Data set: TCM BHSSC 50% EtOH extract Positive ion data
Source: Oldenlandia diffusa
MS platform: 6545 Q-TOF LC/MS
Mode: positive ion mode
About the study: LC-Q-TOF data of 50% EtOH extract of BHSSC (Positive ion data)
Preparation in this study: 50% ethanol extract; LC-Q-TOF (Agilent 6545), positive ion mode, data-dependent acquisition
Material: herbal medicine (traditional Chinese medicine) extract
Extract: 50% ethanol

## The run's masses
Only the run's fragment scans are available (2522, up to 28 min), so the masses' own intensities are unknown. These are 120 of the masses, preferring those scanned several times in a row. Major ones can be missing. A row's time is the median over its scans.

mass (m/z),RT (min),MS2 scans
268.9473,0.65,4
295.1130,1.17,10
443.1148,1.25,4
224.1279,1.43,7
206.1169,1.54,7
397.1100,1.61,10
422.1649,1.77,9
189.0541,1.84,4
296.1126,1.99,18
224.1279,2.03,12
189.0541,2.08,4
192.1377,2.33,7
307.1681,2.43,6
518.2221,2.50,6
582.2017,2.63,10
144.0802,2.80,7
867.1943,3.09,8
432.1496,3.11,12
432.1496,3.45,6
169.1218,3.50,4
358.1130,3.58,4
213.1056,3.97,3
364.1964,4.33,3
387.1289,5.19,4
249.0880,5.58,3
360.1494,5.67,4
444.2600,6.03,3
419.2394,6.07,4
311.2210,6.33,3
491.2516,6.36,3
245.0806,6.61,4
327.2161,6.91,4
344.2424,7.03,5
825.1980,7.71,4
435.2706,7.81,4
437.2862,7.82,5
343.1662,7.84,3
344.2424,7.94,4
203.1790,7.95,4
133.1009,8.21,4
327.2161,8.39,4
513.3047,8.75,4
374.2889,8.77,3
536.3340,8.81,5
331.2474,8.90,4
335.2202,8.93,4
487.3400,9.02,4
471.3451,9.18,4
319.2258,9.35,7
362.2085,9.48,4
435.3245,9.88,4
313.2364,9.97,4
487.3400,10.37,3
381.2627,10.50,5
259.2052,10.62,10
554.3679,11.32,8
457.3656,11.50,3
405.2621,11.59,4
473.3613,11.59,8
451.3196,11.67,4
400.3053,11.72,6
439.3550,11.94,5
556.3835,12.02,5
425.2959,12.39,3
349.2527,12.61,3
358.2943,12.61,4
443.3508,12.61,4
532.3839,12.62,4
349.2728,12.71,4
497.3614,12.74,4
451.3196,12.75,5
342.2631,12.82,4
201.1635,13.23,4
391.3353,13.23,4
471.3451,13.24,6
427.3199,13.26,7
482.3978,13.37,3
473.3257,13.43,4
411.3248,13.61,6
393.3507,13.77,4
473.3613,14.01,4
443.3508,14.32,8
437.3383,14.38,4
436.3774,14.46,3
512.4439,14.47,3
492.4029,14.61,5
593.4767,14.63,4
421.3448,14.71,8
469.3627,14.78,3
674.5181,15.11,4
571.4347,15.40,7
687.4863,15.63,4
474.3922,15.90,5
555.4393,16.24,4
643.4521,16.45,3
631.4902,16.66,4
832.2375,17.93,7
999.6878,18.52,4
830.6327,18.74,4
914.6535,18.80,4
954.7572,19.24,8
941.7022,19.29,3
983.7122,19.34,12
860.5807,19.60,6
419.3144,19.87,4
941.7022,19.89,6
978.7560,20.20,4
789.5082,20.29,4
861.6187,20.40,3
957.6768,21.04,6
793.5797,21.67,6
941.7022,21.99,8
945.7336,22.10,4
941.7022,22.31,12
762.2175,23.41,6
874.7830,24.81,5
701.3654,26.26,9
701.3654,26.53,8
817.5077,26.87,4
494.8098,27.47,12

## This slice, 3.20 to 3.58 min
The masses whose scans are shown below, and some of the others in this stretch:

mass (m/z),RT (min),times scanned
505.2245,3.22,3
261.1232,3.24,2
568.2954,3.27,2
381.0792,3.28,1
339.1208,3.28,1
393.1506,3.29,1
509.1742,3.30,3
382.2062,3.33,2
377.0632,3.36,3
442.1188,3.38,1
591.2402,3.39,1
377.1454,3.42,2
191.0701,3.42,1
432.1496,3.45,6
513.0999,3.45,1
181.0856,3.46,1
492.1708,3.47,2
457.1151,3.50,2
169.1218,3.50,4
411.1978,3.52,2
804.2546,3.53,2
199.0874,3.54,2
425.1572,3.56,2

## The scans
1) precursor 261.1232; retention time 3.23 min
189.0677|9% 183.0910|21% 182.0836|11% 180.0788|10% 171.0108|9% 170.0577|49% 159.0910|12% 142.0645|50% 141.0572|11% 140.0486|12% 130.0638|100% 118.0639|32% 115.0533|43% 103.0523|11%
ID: C14H17N2O3+; most likely C14H16N2O3 as [M+H]+. No structure assigned. (p = 0.97).
Fragment ions:
  183.0910: C12H11N2+
  180.0788: C13H10N+
  159.0910: C10H11N2+
  142.0645: C10H8N+
  140.0486: C10H6N+
  130.0638: C9H8N+
  118.0639: C8H8N+
  115.0533: C9H7+

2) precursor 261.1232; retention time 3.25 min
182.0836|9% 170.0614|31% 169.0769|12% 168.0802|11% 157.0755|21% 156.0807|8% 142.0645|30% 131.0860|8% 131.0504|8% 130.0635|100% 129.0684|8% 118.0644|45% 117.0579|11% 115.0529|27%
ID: C14H17N2O3+; most likely C14H16N2O3 as [M+H]+. No structure assigned. (p = 0.89).
Fragment ions:
  169.0769: C11H9N2+
  168.0802: C12H10N+
  157.0755: C10H9N2+
  156.0807: C11H10N+
  142.0645: C10H8N+
  131.0860: C10H11+
  130.0635: C9H8N+
  129.0684: C10H9+
  118.0644: C8H8N+
  115.0529: C9H7+

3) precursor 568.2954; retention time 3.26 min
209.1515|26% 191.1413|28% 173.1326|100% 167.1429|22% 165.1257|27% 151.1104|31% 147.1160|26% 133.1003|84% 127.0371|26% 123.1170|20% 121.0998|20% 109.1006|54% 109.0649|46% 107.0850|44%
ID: Ion formula probably C25H46NO13+. (p = 0.54).
Fragment ions:
  209.1515: C13H21O2+
  191.1413: C13H19O+
  173.1326: C13H17+
  167.1429: C11H19O+
  165.1257: C11H17O+
  151.1104: C10H15O+
  147.1160: C11H15+
  127.0371: C6H7O3+
  123.1170: C9H15+
  109.1006: C8H13+
  109.0649: C7H9O+
  107.0850: C8H11+

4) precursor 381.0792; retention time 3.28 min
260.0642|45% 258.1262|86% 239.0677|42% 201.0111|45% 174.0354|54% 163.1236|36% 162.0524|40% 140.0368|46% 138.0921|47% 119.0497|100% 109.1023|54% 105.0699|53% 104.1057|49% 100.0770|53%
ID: Small ions: 138.0921 C8H12NO+, 105.0699 C8H9+, 104.1057 C5H14NO+.

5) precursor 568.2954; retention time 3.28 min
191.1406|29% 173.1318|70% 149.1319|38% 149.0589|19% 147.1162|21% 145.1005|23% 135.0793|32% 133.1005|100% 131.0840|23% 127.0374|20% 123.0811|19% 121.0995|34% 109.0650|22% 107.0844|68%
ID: Small ions: 149.1319 C11H17+, 147.1162 C11H15+, 145.1005 C11H13+, 123.0811 C8H11O+. Formula candidates: C25H46NO13+ 0.38.

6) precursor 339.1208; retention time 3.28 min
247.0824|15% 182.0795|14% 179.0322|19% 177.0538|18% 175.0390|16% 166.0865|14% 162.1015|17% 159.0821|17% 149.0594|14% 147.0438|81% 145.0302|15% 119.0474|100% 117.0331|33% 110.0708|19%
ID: C20H19O5+; most likely C20H18O5 as [M+H]+. No structure assigned. (p = 0.75).
Fragment ions:
  179.0322: C9H7O4+
  177.0538: C10H9O3+
  175.0390: C10H7O3+
  149.0594: C9H9O2+
  147.0438: C9H7O2+
  119.0474: C8H7O+
  117.0331: C8H5O+

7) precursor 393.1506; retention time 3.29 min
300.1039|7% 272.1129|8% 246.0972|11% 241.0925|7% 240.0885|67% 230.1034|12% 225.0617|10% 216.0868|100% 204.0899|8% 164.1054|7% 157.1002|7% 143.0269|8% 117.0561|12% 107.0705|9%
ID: Formula candidates: C15H25N2O10+ 0.32; C16H29N2O5S2+ 0.14.

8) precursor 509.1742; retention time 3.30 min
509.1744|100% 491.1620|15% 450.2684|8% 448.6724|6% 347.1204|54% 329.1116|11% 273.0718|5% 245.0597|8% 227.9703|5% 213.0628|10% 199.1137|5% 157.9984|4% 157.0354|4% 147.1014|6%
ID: Precursor loses H2O to 491.1620, C6H10O5 to 347.1204, C6H12O6 to 329.1116. Formula candidates: C27H29N2O6S+ 0.17.

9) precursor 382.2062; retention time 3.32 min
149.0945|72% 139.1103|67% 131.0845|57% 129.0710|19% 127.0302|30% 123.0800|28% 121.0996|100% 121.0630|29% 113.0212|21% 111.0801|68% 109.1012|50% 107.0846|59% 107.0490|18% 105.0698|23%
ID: Small ions: 109.1012 C8H13+, 105.0698 C8H9+.

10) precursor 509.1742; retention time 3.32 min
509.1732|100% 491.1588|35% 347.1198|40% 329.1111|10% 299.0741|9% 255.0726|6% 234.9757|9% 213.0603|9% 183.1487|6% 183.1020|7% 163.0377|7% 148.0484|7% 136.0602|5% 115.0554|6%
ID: Precursor loses C6H10O5 to 347.1198, C6H12O6 to 329.1111.

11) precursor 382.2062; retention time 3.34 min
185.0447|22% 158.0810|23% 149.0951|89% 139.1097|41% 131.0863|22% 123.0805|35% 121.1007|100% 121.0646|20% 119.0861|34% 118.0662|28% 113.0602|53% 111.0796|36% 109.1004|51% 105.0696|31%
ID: Small ions: 119.0861 C9H11+, 113.0602 C6H9O2+, 105.0696 C8H9+.

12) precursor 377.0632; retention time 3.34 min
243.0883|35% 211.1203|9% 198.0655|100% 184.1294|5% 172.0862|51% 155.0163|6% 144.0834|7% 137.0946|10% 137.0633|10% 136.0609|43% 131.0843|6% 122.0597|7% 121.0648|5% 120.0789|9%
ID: Formula candidates: C11H18N2NaO9S+ 0.21; C17H17N2O4S2+ 0.13.

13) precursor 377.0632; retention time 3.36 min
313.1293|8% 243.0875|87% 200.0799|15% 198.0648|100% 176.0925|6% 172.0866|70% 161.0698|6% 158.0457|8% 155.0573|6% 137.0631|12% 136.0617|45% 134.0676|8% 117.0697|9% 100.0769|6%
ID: Small ions: 117.0697 C9H9+. Formula candidates: C17H17N2O4S2+ 0.15.

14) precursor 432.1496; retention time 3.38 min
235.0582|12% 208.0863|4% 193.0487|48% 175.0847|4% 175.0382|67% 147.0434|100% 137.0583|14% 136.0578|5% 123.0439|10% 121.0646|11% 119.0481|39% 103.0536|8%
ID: [M+NH4]+ of C18H22O11; a weak lead is asperuloside, CC(=O)OCC1=CC2OC(=O)C3=COC(OC4OC(CO)C(O)C(O)C4O)C1C32 or something close to it. (p = 0.55).
Fragment ions:
  235.0582: C12H11O5+
  193.0487: C10H9O4+
  175.0382: C10H7O3+
  147.0434: C9H7O2+
  137.0583: C8H9O2+
  123.0439: C7H7O2+
  121.0646: C8H9O+
  119.0481: C8H7O+
  103.0536: C8H7+

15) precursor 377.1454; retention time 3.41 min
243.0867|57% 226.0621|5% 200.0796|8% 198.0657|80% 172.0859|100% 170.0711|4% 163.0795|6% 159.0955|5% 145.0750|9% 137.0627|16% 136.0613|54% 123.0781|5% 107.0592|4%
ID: Likely Riboflavin, Cc1cc2nc3c(=O)[nH]c(=O)nc-3n(CC(O)C(O)C(O)CO)c2cc1C (C17H20N4O6, [M+H]+). (p = 0.78). Class: Pteridines and derivatives.
Structure candidates for C17H20N4O6 [M+H]+, most likely first:
  Riboflavin, Cc1cc2nc3c(=O)[nH]c(=O)nc-3n(CC(O)C(O)C(O)CO)c2cc1C 78%
  Cc1cc2nc3[nH]c(=O)n(CC(O)C(O)C(O)CO)c(=O)c3nc2cc1C 13%
  Cc1ccc2c(nc3c(=O)[nH]c(=O)nc-3n2CC(O)C(O)C(O)CO)c1C 4%
  other 5%
Fragment ions:
  200.0796: C11H10N3O+
  198.0657: C11H8N3O+
  172.0859: C10H10N3+
  170.0711: C10H8N3+
  145.0750: C9H9N2+
  136.0613: C4H10NO4+
  107.0592: C6H7N2+

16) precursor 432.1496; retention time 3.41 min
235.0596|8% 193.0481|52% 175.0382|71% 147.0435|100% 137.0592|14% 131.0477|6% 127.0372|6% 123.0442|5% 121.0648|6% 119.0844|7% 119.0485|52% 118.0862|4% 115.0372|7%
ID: [M+NH4]+ of C18H22O11; a weak lead is asperuloside, CC(=O)OCC1=CC2OC(=O)C3=COC(OC4OC(CO)C(O)C(O)C4O)C1C32 or something close to it. (p = 0.55).
Fragment ions:
  235.0596: C12H11O5+
  193.0481: C10H9O4+
  175.0382: C10H7O3+
  147.0435: C9H7O2+
  137.0592: C8H9O2+
  131.0477: C9H7O+
  127.0372: C6H7O3+
  123.0442: C7H7O2+
  121.0648: C8H9O+
  119.0844: C9H11+
  119.0485: C8H7O+
  115.0372: C5H7O3+

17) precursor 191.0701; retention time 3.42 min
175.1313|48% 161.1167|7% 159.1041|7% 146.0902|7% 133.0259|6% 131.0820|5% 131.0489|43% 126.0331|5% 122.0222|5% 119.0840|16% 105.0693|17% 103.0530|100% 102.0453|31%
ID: Ion formula probably C11H11O3+. (p = 0.80).
Fragment ions:
  131.0489: C9H7O+
  119.0840: C9H11+
  105.0693: C8H9+
  103.0530: C8H7+

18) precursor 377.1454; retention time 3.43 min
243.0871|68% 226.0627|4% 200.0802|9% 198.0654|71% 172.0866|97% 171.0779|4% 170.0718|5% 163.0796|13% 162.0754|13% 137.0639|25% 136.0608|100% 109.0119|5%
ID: Likely Riboflavin, Cc1cc2nc3c(=O)[nH]c(=O)nc-3n(CC(O)C(O)C(O)CO)c2cc1C (C17H20N4O6, [M+H]+). (p = 0.77). Class: Pteridines and derivatives.
Structure candidates for C17H20N4O6 [M+H]+, most likely first:
  Riboflavin, Cc1cc2nc3c(=O)[nH]c(=O)nc-3n(CC(O)C(O)C(O)CO)c2cc1C 77%
  Cc1cc2nc3[nH]c(=O)n(CC(O)C(O)C(O)CO)c(=O)c3nc2cc1C 10%
  Cc1cc2nc(-c3nnco3)c(=O)n(CC(O)C(O)C(O)CO)c2cc1C 5%
  other 8%
Fragment ions:
  200.0802: C11H10N3O+
  198.0654: C11H8N3O+
  172.0866: C10H10N3+
  162.0754: C6H12NO4+
  136.0608: C4H10NO4+
  109.0119: C2H5O5+

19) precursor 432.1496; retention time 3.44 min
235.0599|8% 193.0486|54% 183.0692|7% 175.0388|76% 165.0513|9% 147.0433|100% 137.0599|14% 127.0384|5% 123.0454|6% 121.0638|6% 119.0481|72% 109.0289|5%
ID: [M+NH4]+ of C18H22O11; a weak lead is asperuloside, CC(=O)OCC1=CC2OC(=O)C3=COC(OC4OC(CO)C(O)C(O)C4O)C1C32 or something close to it. (p = 0.56).
Fragment ions:
  235.0599: C12H11O5+
  193.0486: C10H9O4+
  175.0388: C10H7O3+
  147.0433: C9H7O2+
  137.0599: C8H9O2+
  127.0384: C6H7O3+
  121.0638: C8H9O+
  119.0481: C8H7O+
  109.0289: C6H5O2+

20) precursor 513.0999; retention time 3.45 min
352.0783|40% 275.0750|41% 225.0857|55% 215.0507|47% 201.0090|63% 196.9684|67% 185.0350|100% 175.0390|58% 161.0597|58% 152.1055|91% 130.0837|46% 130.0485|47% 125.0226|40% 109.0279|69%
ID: C20H26KO13+; most likely C20H26O13 as [M+K]+. No structure assigned. (p = 0.86). Class: Prenol lipids. Another ion of the same compound would help confirm this.
Fragment ions:
  275.0750: C11H15O8+
  185.0350: C10H10KO+
  175.0390: C10H7O3+
  161.0597: C10H9O2+
  125.0226: C6H5O3+
  109.0279: C6H5O2+

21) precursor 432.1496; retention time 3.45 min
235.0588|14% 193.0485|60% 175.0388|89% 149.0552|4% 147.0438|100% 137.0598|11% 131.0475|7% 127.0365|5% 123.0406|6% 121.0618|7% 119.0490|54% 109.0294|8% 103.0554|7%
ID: [M+NH4]+ of C18H22O11; a weak lead is asperuloside, CC(=O)OCC1=CC2OC(=O)C3=COC(OC4OC(CO)C(O)C(O)C4O)C1C32 or something close to it. (p = 0.55).
Fragment ions:
  235.0588: C12H11O5+
  193.0485: C10H9O4+
  175.0388: C10H7O3+
  147.0438: C9H7O2+
  137.0598: C8H9O2+
  131.0475: C9H7O+
  119.0490: C8H7O+
  109.0294: C6H5O2+

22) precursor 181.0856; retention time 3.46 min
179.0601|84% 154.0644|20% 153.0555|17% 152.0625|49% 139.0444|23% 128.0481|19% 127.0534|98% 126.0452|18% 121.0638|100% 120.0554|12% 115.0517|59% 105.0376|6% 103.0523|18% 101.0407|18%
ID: C10H13O3+; most likely C10H12O3 as [M+H]+. No structure assigned. Much of the strong signal is not assigned to this ion.

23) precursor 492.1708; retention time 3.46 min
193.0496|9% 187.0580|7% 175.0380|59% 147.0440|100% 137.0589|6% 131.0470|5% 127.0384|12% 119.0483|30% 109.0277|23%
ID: Comes out with scan 20, and together they fit one molecule, C20H26O13, as [M+K]+ there and [M+NH4]+ here. So this ion is probably C20H30NO13+.
Fragment ions:
  193.0496: C10H9O4+
  187.0580: C8H11O5+
  175.0380: C10H7O3+
  147.0440: C9H7O2+
  137.0589: C8H9O2+
  127.0384: C6H7O3+
  119.0483: C8H7O+

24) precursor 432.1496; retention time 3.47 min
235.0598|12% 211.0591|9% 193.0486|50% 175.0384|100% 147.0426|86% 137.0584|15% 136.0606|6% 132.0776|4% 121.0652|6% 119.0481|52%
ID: [M+NH4]+ of C18H22O11; a weak lead is asperuloside, CC(=O)OCC1=CC2OC(=O)C3=COC(OC4OC(CO)C(O)C(O)C4O)C1C32 or something close to it. (p = 0.56).
Fragment ions:
  235.0598: C12H11O5+
  211.0591: C10H11O5+
  193.0486: C10H9O4+
  175.0384: C10H7O3+
  147.0426: C9H7O2+
  137.0584: C8H9O2+
  121.0652: C8H9O+
  119.0481: C8H7O+

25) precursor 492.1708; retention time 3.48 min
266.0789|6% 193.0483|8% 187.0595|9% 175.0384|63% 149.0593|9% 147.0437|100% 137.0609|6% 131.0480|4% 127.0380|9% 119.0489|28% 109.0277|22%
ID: Elutes with scan 20, and the two masses fit one molecule, C20H26O13, as [M+K]+ there and [M+NH4]+ here. The ion is then C20H30NO13+.
Structure candidates for C20H26O13 [M+NH4]+, most likely first:
  CC(=O)OCC1=CC(OC(C)=O)C2C(C(=O)O)=COC(OC3OC(CO)C(O)C(O)C3O)C12 7%
  CC(=O)OCC1OC(OC2OC=C(C(=O)O)C3C=CC(O)(COC(C)=O)C23)C(O)C(O)C1O (in silico) 3%
  other 90%
Fragment ions:
  266.0789: C16H12NO3+
  193.0483: C10H9O4+
  187.0595: C8H11O5+
  175.0384: C10H7O3+
  149.0593: C9H9O2+
  147.0437: C9H7O2+
  131.0480: C9H7O+
  127.0380: C6H7O3+
  119.0489: C8H7O+
  109.0277: C6H5O2+

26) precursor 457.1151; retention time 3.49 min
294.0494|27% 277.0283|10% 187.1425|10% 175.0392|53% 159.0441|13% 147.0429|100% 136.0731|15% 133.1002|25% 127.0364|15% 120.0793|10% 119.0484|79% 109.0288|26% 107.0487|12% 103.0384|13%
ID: Small ions: 103.0384 C4H7O3+.

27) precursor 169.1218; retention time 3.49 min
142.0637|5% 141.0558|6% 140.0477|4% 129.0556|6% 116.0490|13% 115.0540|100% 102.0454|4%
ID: No annotation.

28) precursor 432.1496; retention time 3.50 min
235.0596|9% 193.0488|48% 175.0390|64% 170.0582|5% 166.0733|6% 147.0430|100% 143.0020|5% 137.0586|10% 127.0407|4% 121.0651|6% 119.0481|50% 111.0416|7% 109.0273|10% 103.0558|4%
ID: [M+NH4]+ of C18H22O11; a weak lead is asperuloside, CC(=O)OCC1=CC2OC(=O)C3=COC(OC4OC(CO)C(O)C(O)C4O)C1C32 or something close to it. (p = 0.55).
Fragment ions:
  235.0596: C12H11O5+
  193.0488: C10H9O4+
  175.0390: C10H7O3+
  170.0582: C11H8NO+
  147.0430: C9H7O2+
  137.0586: C8H9O2+
  121.0651: C8H9O+
  119.0481: C8H7O+
  109.0273: C6H5O2+

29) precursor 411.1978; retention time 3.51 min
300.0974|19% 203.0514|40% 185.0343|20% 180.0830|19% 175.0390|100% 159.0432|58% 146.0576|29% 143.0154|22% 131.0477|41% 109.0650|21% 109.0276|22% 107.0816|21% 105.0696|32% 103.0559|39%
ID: C19H32NaO8+; most likely C19H32O8 as [M+Na]+. No structure assigned. Another ion of the same compound would help confirm this. (p = 0.73).
Fragment ions:
  203.0514: C6H12NaO6+
  175.0390: C10H7O3+
  159.0432: C10H7O2+
  109.0650: C7H9O+
  109.0276: C6H5O2+
  105.0696: C8H9+

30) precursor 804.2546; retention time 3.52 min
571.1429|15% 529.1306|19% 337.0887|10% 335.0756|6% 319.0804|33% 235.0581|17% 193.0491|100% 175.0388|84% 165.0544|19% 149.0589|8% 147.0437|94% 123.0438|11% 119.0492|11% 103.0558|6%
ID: [M+NH4]+ of C34H42O21; a weak lead is CC(=O)OCC1=CC(O)C2C(C(=O)OC3C(OC4OC=C5C(=O)OC6C=C(CO)C4C56)OC(CO)C(O)C3O)=COC(OC3OC(CO)C(O)C(O)C3O)C12 or something close to it. (p = 0.50). Class: Organooxygen compounds.
Structure candidates for C34H42O21 [M+NH4]+, most likely first:
  CC(=O)OCC1=CC(O)C2C(C(=O)OC3C(OC4OC=C5C(=O)OC6C=C(CO)C4C56)OC(CO)C(O)C3O)=COC(OC3OC(CO)C(O)C(O)C3O)C12 29%
  CC(=O)OCC1=CC2OC(=O)C3=COC(OC4OC(COC(=O)C5=COC(OC6OC(CO)C(O)C(O)C6O)C6C(CO)=CC(O)C56)C(O)C(O)C4O)C1C32 (in silico) 3%
  other 68%
Fragment ions:
  337.0887: C16H17O8+
  335.0756: C16H15O8+
  319.0804: C16H15O7+
  235.0581: C12H11O5+
  193.0491: C10H9O4+
  175.0388: C10H7O3+
  165.0544: C9H9O3+
  149.0589: C9H9O2+
  147.0437: C9H7O2+
  123.0438: C7H7O2+
  119.0492: C8H7O+

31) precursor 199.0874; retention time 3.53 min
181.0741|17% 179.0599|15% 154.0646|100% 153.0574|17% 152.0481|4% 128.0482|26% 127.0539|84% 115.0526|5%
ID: C12H11N2O+; most likely C12H10N2O as [M+H]+. No structure assigned. (p = 0.93).
Fragment ions:
  181.0741: C12H9N2+
  154.0646: C11H8N+
  152.0481: C11H6N+
  128.0482: C9H6N+
  127.0539: C10H7+
  115.0526: C9H7+

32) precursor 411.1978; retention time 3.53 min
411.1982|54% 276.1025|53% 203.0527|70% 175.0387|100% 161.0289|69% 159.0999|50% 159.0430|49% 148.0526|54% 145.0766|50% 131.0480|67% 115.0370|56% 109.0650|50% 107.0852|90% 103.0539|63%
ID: Ion formula probably C19H32NaO8+. Another ion of the same compound would help confirm this. (p = 0.73).
Fragment ions:
  411.1982: precursor
  175.0387: C10H7O3+
  159.0999: C8H15O3+
  159.0430: C10H7O2+
  131.0480: C9H7O+
  115.0370: C3H8NaO3+
  109.0650: C7H9O+
  107.0852: C8H11+
  103.0539: C8H7+

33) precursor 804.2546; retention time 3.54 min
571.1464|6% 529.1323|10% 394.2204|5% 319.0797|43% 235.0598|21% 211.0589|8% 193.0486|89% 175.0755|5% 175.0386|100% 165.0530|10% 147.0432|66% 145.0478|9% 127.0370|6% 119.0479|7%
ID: [M+NH4]+ of C34H42O21; a weak lead is CC(=O)OCC1=CC(O)C2C(C(=O)OC3C(OC4OC=C5C(=O)OC6C=C(CO)C4C56)OC(CO)C(O)C3O)=COC(OC3OC(CO)C(O)C(O)C3O)C12 or something close to it. (p = 0.50). Class: Organooxygen compounds.
Structure candidates for C34H42O21 [M+NH4]+, most likely first:
  CC(=O)OCC1=CC(O)C2C(C(=O)OC3C(OC4OC=C5C(=O)OC6C=C(CO)C4C56)OC(CO)C(O)C3O)=COC(OC3OC(CO)C(O)C(O)C3O)C12 29%
  CC(=O)OCC1=CC2OC(=O)C3=COC(OC4OC(COC(=O)C5=COC(OC6OC(CO)C(O)C(O)C6O)C6C(CO)=CC(O)C56)C(O)C(O)C4O)C1C32 (in silico) 3%
  other 68%
Fragment ions:
  571.1464: C21H31O18+
  394.2204: C21H32NO6+
  319.0797: C16H15O7+
  235.0598: C12H11O5+
  211.0589: C10H11O5+
  193.0486: C10H9O4+
  175.0755: C11H11O2+
  175.0386: C10H7O3+
  165.0530: C9H9O3+
  147.0432: C9H7O2+
  145.0478: C6H9O4+
  119.0479: C8H7O+

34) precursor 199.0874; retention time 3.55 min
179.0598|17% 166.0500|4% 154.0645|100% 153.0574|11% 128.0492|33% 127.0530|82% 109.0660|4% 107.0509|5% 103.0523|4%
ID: C12H11N2O+; most likely C12H10N2O as [M+H]+. No structure assigned. (p = 0.93).
Fragment ions:
  154.0645: C11H8N+
  128.0492: C9H6N+
  127.0530: C10H7+

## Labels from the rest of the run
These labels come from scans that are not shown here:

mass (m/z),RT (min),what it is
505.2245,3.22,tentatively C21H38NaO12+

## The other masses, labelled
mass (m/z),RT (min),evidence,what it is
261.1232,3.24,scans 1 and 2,probably C14H16N2O3 [M+H]+
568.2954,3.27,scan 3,tentatively C25H46NO13+
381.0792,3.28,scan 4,unlabelled
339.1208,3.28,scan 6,probably C20H18O5 [M+H]+
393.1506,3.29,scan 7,unlabelled
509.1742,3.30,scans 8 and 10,unlabelled
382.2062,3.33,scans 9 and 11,unlabelled
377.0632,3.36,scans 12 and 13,unlabelled
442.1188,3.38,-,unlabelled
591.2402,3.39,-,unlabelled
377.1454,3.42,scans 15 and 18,"likely Riboflavin, C17H20N4O6 [M+H]+"
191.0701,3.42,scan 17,tentatively C11H11O3+
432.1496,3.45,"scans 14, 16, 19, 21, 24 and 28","tentatively asperuloside or an isomer, C18H22O11 [M+NH4]+"
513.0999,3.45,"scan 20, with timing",probably [M+K]+ of the molecule that gives 492.1708 (C20H26O13)
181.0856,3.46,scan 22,probably C10H12O3 [M+H]+ (the spectrum may be mixed)
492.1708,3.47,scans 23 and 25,probably C20H26O13 [M+NH4]+
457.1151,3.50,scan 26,unlabelled
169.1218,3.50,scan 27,unlabelled
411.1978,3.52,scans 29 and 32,probably C19H32O8 [M+Na]+
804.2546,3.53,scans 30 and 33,"tentatively CC(=O)OCC1=CC(O)C2C(C(=O)OC3C(OC4OC=C5C(=O)OC6C=C(CO)C4C56)OC(CO)C(O)C3O)=COC(OC3OC(CO)C(O)C(O)C3O)C12 or an isomer, C34H42O21 [M+NH4]+"
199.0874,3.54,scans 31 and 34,probably C12H10N2O [M+H]+
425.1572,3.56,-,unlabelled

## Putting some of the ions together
- At 3.47 min, 2 masses probably come from one molecule, C20H26O13: 492.1708 [M+NH4]+ and 513.0999 [M+K]+.